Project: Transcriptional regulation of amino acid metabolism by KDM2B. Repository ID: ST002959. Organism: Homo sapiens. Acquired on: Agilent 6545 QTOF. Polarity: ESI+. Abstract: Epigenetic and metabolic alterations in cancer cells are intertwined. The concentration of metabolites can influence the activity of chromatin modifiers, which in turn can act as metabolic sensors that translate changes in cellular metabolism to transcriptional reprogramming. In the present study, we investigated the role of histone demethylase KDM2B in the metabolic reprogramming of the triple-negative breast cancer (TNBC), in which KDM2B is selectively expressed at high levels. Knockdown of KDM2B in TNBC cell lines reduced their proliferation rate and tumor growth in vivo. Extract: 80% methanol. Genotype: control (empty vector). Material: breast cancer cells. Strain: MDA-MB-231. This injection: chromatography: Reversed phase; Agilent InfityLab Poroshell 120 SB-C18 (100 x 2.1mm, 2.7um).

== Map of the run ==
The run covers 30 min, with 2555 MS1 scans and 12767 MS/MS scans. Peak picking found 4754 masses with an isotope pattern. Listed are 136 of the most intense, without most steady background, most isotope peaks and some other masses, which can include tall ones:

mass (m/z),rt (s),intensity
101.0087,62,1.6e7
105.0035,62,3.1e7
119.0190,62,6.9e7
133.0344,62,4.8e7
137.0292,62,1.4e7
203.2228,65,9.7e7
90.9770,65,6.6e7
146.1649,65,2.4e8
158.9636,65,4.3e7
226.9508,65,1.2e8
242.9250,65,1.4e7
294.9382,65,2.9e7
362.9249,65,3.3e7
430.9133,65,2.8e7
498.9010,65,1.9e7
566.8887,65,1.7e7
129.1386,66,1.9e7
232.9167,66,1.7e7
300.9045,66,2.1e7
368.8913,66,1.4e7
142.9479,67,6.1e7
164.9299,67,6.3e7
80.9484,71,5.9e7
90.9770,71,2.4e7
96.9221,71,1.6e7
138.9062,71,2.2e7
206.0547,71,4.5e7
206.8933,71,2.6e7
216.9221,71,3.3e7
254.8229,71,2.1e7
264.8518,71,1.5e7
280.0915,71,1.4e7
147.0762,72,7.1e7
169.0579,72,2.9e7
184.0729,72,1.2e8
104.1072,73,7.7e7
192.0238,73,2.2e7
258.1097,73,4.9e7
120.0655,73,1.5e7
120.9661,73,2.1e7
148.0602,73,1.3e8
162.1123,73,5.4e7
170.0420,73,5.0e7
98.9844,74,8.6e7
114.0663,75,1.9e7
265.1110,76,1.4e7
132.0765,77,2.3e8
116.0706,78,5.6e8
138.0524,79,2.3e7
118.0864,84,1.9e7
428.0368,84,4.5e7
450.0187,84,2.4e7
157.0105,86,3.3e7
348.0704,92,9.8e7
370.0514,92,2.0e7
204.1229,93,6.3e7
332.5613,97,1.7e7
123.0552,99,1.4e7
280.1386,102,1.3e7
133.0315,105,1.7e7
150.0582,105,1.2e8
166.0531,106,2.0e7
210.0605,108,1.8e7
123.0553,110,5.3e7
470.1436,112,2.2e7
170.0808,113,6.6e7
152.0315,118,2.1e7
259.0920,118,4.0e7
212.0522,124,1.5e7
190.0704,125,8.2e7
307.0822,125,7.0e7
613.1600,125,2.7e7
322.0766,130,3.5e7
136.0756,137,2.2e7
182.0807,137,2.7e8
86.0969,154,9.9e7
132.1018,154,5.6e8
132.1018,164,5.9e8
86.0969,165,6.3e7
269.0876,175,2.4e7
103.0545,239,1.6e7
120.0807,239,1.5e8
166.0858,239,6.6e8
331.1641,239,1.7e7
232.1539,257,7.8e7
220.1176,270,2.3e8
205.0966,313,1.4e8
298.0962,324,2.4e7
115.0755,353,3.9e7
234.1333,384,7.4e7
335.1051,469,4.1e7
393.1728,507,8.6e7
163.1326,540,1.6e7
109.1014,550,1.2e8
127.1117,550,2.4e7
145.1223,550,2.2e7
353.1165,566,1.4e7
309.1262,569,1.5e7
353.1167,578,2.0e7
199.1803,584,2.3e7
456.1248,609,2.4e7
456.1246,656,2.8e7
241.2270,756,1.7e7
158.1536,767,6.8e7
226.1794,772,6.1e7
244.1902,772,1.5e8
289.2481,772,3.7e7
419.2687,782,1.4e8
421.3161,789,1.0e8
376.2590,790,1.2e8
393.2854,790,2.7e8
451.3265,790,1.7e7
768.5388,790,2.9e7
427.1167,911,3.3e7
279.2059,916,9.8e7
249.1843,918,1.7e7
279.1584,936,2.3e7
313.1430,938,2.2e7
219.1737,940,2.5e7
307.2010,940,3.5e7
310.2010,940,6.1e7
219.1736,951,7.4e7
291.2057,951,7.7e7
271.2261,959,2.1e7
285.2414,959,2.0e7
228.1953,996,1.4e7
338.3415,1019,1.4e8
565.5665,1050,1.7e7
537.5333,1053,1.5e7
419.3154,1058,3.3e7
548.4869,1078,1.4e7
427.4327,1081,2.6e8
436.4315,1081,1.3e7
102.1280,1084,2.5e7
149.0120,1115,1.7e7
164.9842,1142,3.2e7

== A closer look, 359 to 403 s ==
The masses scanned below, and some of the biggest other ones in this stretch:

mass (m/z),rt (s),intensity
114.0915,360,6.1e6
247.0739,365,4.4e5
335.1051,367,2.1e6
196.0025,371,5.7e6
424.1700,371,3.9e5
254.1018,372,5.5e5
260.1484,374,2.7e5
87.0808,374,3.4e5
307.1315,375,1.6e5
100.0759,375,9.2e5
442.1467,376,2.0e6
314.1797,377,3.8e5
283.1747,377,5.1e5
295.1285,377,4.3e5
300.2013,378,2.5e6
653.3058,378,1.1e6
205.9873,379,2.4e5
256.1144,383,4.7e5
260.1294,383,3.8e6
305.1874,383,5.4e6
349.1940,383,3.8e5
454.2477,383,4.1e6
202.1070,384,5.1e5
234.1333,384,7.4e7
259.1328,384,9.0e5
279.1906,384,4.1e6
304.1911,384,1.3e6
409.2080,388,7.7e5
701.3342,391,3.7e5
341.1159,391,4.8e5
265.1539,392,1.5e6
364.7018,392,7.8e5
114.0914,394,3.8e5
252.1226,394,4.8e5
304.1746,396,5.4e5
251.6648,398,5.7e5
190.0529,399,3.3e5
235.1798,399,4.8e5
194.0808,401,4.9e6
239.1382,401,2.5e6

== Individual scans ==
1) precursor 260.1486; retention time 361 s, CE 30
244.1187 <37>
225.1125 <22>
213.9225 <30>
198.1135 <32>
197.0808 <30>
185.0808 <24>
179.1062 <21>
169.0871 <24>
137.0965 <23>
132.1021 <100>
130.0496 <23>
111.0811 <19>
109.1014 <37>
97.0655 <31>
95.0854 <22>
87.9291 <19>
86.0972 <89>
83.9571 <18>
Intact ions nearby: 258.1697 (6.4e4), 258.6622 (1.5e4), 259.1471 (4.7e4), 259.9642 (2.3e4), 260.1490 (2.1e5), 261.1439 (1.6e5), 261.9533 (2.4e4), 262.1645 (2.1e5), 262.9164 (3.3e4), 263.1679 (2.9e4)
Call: C12H22NO5+; most likely C12H21NO5 as [M+H]+. No structure assigned. Estimated probability 0.94.
Structure candidates for C12H21NO5 [M+H]+, most likely first:
  6-[(1-carboxy-3-methylbutyl)amino]-6-oxohexanoic acid, CC(C)CC(NC(=O)CCCCC(=O)O)C(=O)O (in silico): 8%
  CC(C)CC(NC(=O)CC(C)CC(=O)O)C(=O)O: 6%
  something else: 86%
Fragment ions:
  244.1187 C11H18NO5+ (loss of CH4)
  225.1125 C12H17O4+ (loss of H2O + NH3)
  198.1135 C10H16NO3+ (loss of C2H6O2)
  197.0808 C10H13O4+
  185.0808 C9H13O4+ (loss of C3H9NO)
  169.0871 C9H13O3+ (loss of C3H9NO2)
  137.0965 C9H13O+
  132.1021 C6H14NO2+
  130.0496 C5H8NO3+
  111.0811 C7H11O+
  109.1014 C8H13+
  97.0655 C6H9O+
  95.0854 C7H11+
  86.0972 C5H12N+

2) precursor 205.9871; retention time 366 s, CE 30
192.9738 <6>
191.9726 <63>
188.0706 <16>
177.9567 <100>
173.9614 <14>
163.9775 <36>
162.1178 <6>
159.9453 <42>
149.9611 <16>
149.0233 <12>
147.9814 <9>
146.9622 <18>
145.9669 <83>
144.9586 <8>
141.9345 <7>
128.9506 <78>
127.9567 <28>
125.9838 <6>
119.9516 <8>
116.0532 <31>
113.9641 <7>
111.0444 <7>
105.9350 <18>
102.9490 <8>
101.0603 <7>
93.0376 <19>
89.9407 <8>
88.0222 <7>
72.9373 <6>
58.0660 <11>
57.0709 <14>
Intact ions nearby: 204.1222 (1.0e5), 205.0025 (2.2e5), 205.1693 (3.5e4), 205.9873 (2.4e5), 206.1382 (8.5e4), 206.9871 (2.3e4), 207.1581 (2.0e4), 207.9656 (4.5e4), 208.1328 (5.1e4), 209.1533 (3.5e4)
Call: Likely inorganic or metal-containing ion. Estimated probability 0.80.

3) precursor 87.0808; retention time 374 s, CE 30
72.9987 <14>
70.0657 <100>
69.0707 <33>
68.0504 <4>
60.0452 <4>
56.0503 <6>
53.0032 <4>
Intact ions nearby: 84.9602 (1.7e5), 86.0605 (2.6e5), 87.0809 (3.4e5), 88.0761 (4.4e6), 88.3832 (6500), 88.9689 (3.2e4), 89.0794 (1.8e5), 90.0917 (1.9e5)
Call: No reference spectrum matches. No confident formula. Precursor loses H2O to 69.0707.

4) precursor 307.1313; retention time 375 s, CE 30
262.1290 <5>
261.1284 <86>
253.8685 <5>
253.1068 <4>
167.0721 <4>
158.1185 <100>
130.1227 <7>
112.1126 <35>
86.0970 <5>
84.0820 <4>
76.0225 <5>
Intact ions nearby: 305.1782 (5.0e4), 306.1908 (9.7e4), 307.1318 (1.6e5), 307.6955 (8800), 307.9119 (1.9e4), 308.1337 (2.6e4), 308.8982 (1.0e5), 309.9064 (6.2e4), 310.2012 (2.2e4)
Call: C12H23N2O5S+; most likely C12H22N2O5S as [M+H]+. No structure assigned. Estimated probability 0.98. Likely class: Carboxylic acids and derivatives.
Structure candidates for C12H22N2O5S [M+H]+, most likely first:
  CCC(C)C(NC(C)C(=O)NC(CS)C(=O)O)C(=O)O (in silico): 15%
  something else: 85%
Fragment ions:
  261.1284 C11H21N2O3S+ (loss of CH2O2)
  158.1185 C8H16NO2+
  130.1227 C7H16NO+
  112.1126 C7H14N+
  86.0970 C5H12N+
  76.0225 C2H6NS+

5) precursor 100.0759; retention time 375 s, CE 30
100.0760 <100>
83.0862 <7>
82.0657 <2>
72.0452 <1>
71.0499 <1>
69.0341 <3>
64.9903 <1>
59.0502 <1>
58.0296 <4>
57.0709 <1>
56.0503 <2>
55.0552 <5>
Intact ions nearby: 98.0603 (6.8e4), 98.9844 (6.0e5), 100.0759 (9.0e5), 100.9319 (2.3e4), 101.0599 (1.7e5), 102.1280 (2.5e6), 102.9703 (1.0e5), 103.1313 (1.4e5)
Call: Tentative composition C5H10NO+. Estimated probability 0.85.
Fragment ions:
  100.0760 C5H10NO+ precursor
  82.0657 C5H8N+ (loss of H2O)
  72.0452 C3H6NO+ (loss of C2H4)
  71.0499 C4H7O+ (loss of CH3N)
  69.0341 C4H5O+ (loss of CH5N)
  59.0502 C3H7O+ (loss of C2H3N)
  58.0296 C2H4NO+ (loss of C3H6)
  57.0709 C4H9+ (loss of HNCO)
  56.0503 C3H6N+ (loss of C2H4O)
  55.0552 C4H7+ (loss of CH3NO)

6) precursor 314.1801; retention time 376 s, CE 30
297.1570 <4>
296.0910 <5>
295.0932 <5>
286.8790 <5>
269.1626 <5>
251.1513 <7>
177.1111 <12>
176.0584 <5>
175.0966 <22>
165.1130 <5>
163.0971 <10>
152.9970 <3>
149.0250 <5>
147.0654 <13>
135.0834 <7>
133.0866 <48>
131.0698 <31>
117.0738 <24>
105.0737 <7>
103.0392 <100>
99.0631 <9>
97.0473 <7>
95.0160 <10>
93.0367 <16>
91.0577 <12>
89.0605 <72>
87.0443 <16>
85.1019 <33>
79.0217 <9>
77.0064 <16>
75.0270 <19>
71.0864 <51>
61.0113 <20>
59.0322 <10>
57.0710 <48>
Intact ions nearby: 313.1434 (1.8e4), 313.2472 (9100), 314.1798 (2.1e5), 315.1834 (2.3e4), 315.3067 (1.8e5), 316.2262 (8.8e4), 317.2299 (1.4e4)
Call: Tentative composition C12H28NO8+. Estimated probability 0.63.
Fragment ions:
  165.1130 C7H17O4+
  163.0971 C7H15O4+
  147.0654 C6H11O4+
  133.0866 C6H13O3+
  131.0698 C6H11O3+
  103.0392 C4H7O3+
  89.0605 C4H9O2+
  87.0443 C4H7O2+
  85.1019 C6H13+
  71.0864 C5H11+
  57.0710 C4H9+

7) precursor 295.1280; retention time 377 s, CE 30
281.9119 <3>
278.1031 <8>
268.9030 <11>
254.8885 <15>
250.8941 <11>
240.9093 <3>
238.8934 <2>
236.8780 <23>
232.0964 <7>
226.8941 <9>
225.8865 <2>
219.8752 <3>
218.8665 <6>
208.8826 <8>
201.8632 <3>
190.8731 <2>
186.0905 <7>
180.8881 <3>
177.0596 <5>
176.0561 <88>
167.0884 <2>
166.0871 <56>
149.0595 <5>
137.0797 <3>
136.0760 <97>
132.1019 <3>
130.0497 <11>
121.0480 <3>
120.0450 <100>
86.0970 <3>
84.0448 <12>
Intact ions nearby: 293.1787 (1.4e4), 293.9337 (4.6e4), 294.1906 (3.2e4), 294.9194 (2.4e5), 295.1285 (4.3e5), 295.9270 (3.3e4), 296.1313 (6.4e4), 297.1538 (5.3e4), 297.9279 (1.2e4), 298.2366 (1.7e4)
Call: C14H19N2O5+; most likely C14H18N2O5 as [M+H]+. No structure assigned. Estimated probability 1.00. Likely class: Carboxylic acids and derivatives.
Structure candidates for C14H18N2O5 [M+H]+, most likely first:
  Glutamylphenylalanine, NC(CCC(=O)NC(Cc1ccccc1)C(=O)O)C(=O)O: 36%
  something else: 64%
Fragment ions:
  278.1031 C14H16NO5+ (loss of NH3)
  176.0561 C6H10NO5+
  166.0871 C9H12NO2+
  149.0595 C9H9O2+
  136.0760 C8H10NO+
  130.0497 C5H8NO3+
  120.0450 C7H6NO+
  84.0448 C4H6NO+

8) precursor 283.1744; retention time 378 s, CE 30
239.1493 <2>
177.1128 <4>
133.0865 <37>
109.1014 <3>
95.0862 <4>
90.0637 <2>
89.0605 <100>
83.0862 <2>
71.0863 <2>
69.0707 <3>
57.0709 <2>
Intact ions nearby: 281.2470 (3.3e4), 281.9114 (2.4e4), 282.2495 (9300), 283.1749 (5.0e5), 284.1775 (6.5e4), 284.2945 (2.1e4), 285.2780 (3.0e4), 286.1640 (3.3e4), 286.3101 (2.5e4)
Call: [M+H]+, C12H26O7, OCCOCCOCCOCCOCCOCCO, Hexaethylene glycol [level 2] Isomers are not excluded.
Fragment ions:
  239.1493 C10H23O6+ (loss of C2H4O)
  177.1128 C8H17O4+ (*CCOCCOCCOCCO)
  133.0865 C6H13O3+ (*CCOCCOCCO)
  89.0605 C4H9O2+ (*CCOCCO)

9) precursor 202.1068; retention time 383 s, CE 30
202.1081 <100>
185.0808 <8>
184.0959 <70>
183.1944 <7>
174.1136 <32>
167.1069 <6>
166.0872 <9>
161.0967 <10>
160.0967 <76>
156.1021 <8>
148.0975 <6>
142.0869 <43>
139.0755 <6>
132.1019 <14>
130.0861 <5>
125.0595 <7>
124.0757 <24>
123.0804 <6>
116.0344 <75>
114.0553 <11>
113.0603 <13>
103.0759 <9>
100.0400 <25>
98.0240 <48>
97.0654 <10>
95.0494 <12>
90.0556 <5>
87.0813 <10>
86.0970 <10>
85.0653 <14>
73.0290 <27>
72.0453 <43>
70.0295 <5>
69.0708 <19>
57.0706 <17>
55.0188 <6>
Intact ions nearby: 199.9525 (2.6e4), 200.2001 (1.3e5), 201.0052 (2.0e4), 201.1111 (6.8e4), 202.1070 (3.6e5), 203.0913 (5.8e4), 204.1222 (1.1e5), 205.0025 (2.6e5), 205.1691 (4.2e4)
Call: The ion is C9H16NO4+. Estimated probability 1.00. Likely class: Organooxygen compounds. May be an in-source fragment.
Fragment ions:
  202.1081 C9H16NO4+ precursor
  185.0808 C9H13O4+ (loss of NH3)
  174.1136 C8H16NO3+ (loss of CO)
  166.0872 C9H12NO2+ (loss of 2 H2O)
  160.0967 C7H14NO3+ (loss of C2H2O)
  156.1021 C8H14NO2+ (loss of CH2O2)
  148.0975 C6H14NO3+ (loss of C3H2O)
  142.0869 C7H12NO2+ (loss of C2H4O2)
  139.0755 C8H11O2+ (loss of CH5NO2)
  132.1019 C6H14NO2+ (loss of C3H2O2)
  130.0861 C6H12NO2+ (loss of C3H4O2)
  125.0595 C7H9O2+ (loss of C2H7NO2)
  124.0757 C7H10NO+ (loss of C2H6O3)
  123.0804 C8H11O+ (loss of CH5NO3)
  116.0344 C4H6NO3+ (loss of C5H10O)
  114.0553 C5H8NO2+ (loss of C4H8O2)
  113.0603 C6H9O2+ (loss of C3H7NO2)
  103.0759 C5H11O2+ (loss of C4H5NO2)
  100.0400 C4H6NO2+
  98.0240 C4H4NO2+
  97.0654 C6H9O+
  95.0494 C6H7O+
  90.0556 C3H8NO2+
  87.0813 C5H11O+
  86.0970 C5H12N+
  85.0653 C5H9O+
  73.0290 C3H5O2+
  72.0453 C3H6NO+
  70.0295 C3H4NO+
  69.0708 C5H9+
  57.0706 C4H9+
  55.0188 C3H3O+

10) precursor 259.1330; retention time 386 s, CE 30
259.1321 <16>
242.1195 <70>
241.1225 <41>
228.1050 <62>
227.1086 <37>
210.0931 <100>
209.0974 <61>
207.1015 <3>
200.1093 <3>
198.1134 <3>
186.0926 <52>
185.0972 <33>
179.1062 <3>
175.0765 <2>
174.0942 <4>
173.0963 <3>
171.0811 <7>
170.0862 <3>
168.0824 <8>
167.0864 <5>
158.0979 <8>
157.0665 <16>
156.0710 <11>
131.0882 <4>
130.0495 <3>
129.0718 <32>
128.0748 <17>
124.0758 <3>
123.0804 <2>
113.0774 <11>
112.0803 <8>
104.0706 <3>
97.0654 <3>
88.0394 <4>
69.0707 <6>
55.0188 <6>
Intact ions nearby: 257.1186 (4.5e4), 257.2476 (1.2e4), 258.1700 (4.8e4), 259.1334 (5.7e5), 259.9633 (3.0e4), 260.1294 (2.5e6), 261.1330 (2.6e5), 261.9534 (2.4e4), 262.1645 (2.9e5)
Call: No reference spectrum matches. No confident formula. Precursor loses CH4O to 227.1086. Small ions: 167.0864 C13H11+.

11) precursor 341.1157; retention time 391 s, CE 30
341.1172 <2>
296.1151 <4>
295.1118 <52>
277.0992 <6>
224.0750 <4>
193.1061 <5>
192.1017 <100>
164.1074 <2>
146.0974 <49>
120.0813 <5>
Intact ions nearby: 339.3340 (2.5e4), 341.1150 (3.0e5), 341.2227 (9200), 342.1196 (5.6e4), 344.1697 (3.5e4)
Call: C15H21N2O5S+; most likely C15H20N2O5S as [M+H]+. No structure assigned. Estimated probability 1.00. Likely class: Carboxylic acids and derivatives.
Structure candidates for C15H20N2O5S [M+H]+, most likely first:
  CC(NC(Cc1ccccc1)C(=O)O)C(=O)NC(CS)C(=O)O (in silico): 15%
  CC(NC(Cc1ccccc1)C(=O)NC(CS)C(=O)O)C(=O)O (in silico): 4%
  something else: 81%
Fragment ions:
  341.1172 C15H21N2O5S+ precursor
  295.1118 C14H19N2O3S+ (loss of CH2O2)
  192.1017 C11H14NO2+
  146.0974 C10H12N+
  120.0813 C8H10N+

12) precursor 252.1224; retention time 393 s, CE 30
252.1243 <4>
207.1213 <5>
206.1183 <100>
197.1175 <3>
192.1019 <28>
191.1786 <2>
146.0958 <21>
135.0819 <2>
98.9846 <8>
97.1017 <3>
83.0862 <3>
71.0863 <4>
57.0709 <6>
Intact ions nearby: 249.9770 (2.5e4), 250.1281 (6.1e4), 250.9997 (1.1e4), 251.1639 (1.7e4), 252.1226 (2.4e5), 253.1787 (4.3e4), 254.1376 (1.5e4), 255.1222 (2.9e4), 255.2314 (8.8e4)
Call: C13H18NO4+; most likely C13H17NO4 as [M+H]+. No structure assigned. Estimated probability 0.96. Likely class: Carboxylic acids and derivatives.
Structure candidates for C13H17NO4 [M+H]+, most likely first:
  COC(=O)C(C)NC(Cc1ccccc1)C(=O)O (in silico): 10%
  1-methyl hydrogen 3-phenyl-2(s),2'(s)-iminodipropionate, COC(=O)C(Cc1ccccc1)NC(C)C(=O)O: 8%
  CC(CC(=O)O)NC(Cc1ccccc1)C(=O)O (in silico): 4%
  something else: 78%
Fragment ions:
  252.1243 C13H18NO4+ precursor
  206.1183 C12H16NO2+ (loss of CH2O2)
  192.1019 C11H14NO2+ (loss of C2H4O2)
  71.0863 C5H11+
  57.0709 C4H9+

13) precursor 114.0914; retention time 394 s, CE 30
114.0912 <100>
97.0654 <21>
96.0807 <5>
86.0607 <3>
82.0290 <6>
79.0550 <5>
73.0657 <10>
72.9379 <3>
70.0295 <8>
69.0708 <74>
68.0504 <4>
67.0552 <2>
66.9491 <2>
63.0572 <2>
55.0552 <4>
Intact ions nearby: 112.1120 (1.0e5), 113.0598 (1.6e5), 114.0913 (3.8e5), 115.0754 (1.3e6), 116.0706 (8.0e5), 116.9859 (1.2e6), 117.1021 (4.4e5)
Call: The ion is C6H12NO+. Estimated probability 1.00.
Fragment ions:
  114.0912 C6H12NO+ precursor
  97.0654 C6H9O+ (loss of NH3)
  96.0807 C6H10N+ (loss of H2O)
  79.0550 C6H7+ (loss of H2O + NH3)
  73.0657 C4H9O+ (loss of C2H3N)
  70.0295 C3H4NO+ (loss of C3H8)
  69.0708 C5H9+ (loss of CH3NO)
  68.0504 C4H6N+ (loss of C2H6O)
  55.0552 C4H7+ (loss of C2H5NO)

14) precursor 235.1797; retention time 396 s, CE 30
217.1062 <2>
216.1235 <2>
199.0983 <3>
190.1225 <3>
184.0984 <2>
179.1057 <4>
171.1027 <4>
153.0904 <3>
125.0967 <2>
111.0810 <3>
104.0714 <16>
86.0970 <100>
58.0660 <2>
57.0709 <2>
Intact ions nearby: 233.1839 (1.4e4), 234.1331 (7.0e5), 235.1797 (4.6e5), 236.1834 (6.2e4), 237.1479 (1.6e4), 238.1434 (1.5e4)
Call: C14H23N2O+; most likely C14H22N2O as [M+H]+. No structure assigned. Estimated probability 0.99.
Fragment ions:
  86.0970 C5H12N+

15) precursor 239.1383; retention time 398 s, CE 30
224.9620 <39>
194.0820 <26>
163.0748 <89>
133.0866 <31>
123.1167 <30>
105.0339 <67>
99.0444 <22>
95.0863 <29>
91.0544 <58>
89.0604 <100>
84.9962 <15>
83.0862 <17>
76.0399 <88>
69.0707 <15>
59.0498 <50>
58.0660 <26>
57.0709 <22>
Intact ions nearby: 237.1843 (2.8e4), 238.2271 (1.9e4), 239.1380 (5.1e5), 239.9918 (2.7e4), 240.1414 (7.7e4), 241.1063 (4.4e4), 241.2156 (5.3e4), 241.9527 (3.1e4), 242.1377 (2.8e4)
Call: C12H19N2O3+; most likely C12H15NO3 as [M+NH4]+. No structure assigned. Estimated probability 0.96.
Structure candidates for C12H15NO3 [M+NH4]+, most likely first:
  Carbofuran, CNC(=O)Oc1cccc2c1OC(C)(C)C2: 35%
  something else: 65%
Fragment ions:
  194.0820 C10H12NO3+ (loss of C2H7N)
  123.1167 C9H15+
  105.0339 C7H5O+
  99.0444 C5H7O2+
  95.0863 C7H11+
  91.0544 C7H7+
  83.0862 C6H11+
  76.0399 C2H6NO2+
  69.0707 C5H9+
  59.0498 C3H7O+
  58.0660 C3H8N+
  57.0709 C4H9+

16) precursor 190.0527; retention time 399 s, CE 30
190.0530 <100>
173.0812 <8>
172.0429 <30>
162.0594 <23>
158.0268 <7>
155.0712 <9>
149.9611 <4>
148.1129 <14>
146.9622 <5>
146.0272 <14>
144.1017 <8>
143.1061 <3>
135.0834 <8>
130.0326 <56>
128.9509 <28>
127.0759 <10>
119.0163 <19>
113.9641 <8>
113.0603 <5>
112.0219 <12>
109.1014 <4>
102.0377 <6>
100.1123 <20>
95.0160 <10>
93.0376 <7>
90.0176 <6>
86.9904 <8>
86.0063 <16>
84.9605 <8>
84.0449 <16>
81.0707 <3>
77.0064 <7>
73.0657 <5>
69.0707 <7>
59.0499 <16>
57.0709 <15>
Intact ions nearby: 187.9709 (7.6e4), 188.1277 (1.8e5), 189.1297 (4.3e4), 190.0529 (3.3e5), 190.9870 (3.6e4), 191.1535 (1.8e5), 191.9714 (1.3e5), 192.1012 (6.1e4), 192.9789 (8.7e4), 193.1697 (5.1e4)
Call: Tentative composition C7H12NO3S+. Estimated probability 0.66.
Fragment ions:
  190.0530 C7H12NO3S+ precursor
  172.0429 C7H10NO2S+ (loss of H2O)
  162.0594 C6H12NO2S+ (loss of CO)
  158.0268 C6H8NO2S+ (loss of CH4O)
  146.0272 C5H8NO2S+ (loss of C2H4O)
  130.0326 C5H8NOS+ (loss of C2H4O2)
  127.0759 C7H11O2+ (loss of HNOS)
  119.0163 C4H7O2S+ (loss of C3H5NO)
  113.0603 C6H9O2+ (loss of CH3NOS)
  112.0219 C5H6NS+ (loss of C2H6O3)
  102.0377 C4H8NS+ (loss of C3H4O3)
  95.0160 C2H7O2S+ (loss of C5H5NO)
  93.0376 C3H9OS+ (loss of C4H3NO2)
  86.9904 C3H3OS+
  86.0063 C3H4NS+
  84.0449 C4H6NO+
  81.0707 C6H9+
  77.0064 C2H5OS+
  73.0657 C4H9O+
  69.0707 C5H9+
  59.0499 C3H7O+
  57.0709 C4H9+

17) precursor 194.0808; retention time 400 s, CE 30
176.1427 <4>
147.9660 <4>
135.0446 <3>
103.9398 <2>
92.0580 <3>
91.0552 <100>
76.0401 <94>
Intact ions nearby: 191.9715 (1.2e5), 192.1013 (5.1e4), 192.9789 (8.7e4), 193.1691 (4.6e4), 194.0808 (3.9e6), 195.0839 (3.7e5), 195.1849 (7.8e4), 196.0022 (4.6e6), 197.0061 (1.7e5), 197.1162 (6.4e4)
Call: C10H11NO3, seen as [M+H]+; assigned to Phenylacetylglycine, O=C(O)CNC(=O)Cc1ccccc1. Estimated probability 0.93. Likely class: Carboxylic acids and derivatives.
Structure candidates for C10H11NO3 [M+H]+, most likely first:
  Phenylacetylglycine, O=C(O)CNC(=O)Cc1ccccc1: 93%
  something else: 7%
Fragment ions:
  91.0552 C7H7+ benzyl/tropylium
  76.0401 C2H6NO2+

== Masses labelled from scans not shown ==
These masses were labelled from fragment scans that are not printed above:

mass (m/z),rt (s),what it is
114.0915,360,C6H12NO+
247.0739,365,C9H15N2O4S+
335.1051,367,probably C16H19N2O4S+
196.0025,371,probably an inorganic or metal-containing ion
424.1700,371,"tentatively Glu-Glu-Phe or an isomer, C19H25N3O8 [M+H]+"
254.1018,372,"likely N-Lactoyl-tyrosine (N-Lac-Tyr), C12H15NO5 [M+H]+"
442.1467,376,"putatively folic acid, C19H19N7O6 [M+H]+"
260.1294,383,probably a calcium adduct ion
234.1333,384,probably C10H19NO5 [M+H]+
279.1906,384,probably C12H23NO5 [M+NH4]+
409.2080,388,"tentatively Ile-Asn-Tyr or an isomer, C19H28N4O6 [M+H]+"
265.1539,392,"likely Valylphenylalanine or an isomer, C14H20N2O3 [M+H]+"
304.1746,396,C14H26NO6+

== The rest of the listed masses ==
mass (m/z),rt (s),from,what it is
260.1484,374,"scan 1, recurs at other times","probably C12H21NO5 [M+H]+ (perhaps background, or a peak's tail)"
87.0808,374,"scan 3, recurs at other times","not assigned (perhaps background, or a peak's tail)"
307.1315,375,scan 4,probably C12H22N2O5S [M+H]+
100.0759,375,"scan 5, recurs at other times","tentatively C5H10NO+ (perhaps background, or a peak's tail)"
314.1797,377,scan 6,tentatively C12H28NO8+
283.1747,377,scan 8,"putatively Hexaethylene glycol, C12H26O7 [M+H]+, usually a lab contaminant"
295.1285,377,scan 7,probably C14H18N2O5 [M+H]+
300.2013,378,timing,"probably [M+NH4]+ of the molecule that gives 283.1747 (putatively Hexaethylene glycol), usually a lab contaminant"
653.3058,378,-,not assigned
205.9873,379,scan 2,probably an inorganic or metal-containing ion
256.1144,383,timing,probably [M+Na]+ of the molecule that gives 234.1333 (C10H19NO5)
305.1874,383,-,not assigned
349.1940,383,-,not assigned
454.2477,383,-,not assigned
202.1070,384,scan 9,C9H16NO4+
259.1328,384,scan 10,not assigned
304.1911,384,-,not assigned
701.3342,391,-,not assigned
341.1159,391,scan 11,probably C15H20N2O5S [M+H]+
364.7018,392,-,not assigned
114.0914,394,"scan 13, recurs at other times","C6H12NO+ (perhaps background, or a peak's tail)"
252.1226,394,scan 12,probably C13H17NO4 [M+H]+
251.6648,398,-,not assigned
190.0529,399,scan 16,tentatively C7H12NO3S+
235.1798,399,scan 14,probably C14H22N2O [M+H]+
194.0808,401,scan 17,"Phenylacetylglycine, C10H11NO3 [M+H]+"
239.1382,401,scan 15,probably C12H15NO3 [M+NH4]+

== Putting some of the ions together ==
- At 377 s, 2 masses probably come from one molecule, putatively Hexaethylene glycol (C12H26O7), usually a lab contaminant: 283.1747 [M+H]+ and 300.2013 [M+NH4]+.
- At 384 s, 2 masses probably come from one molecule, C10H19NO5: 234.1333 [M+H]+ and 256.1144 [M+Na]+.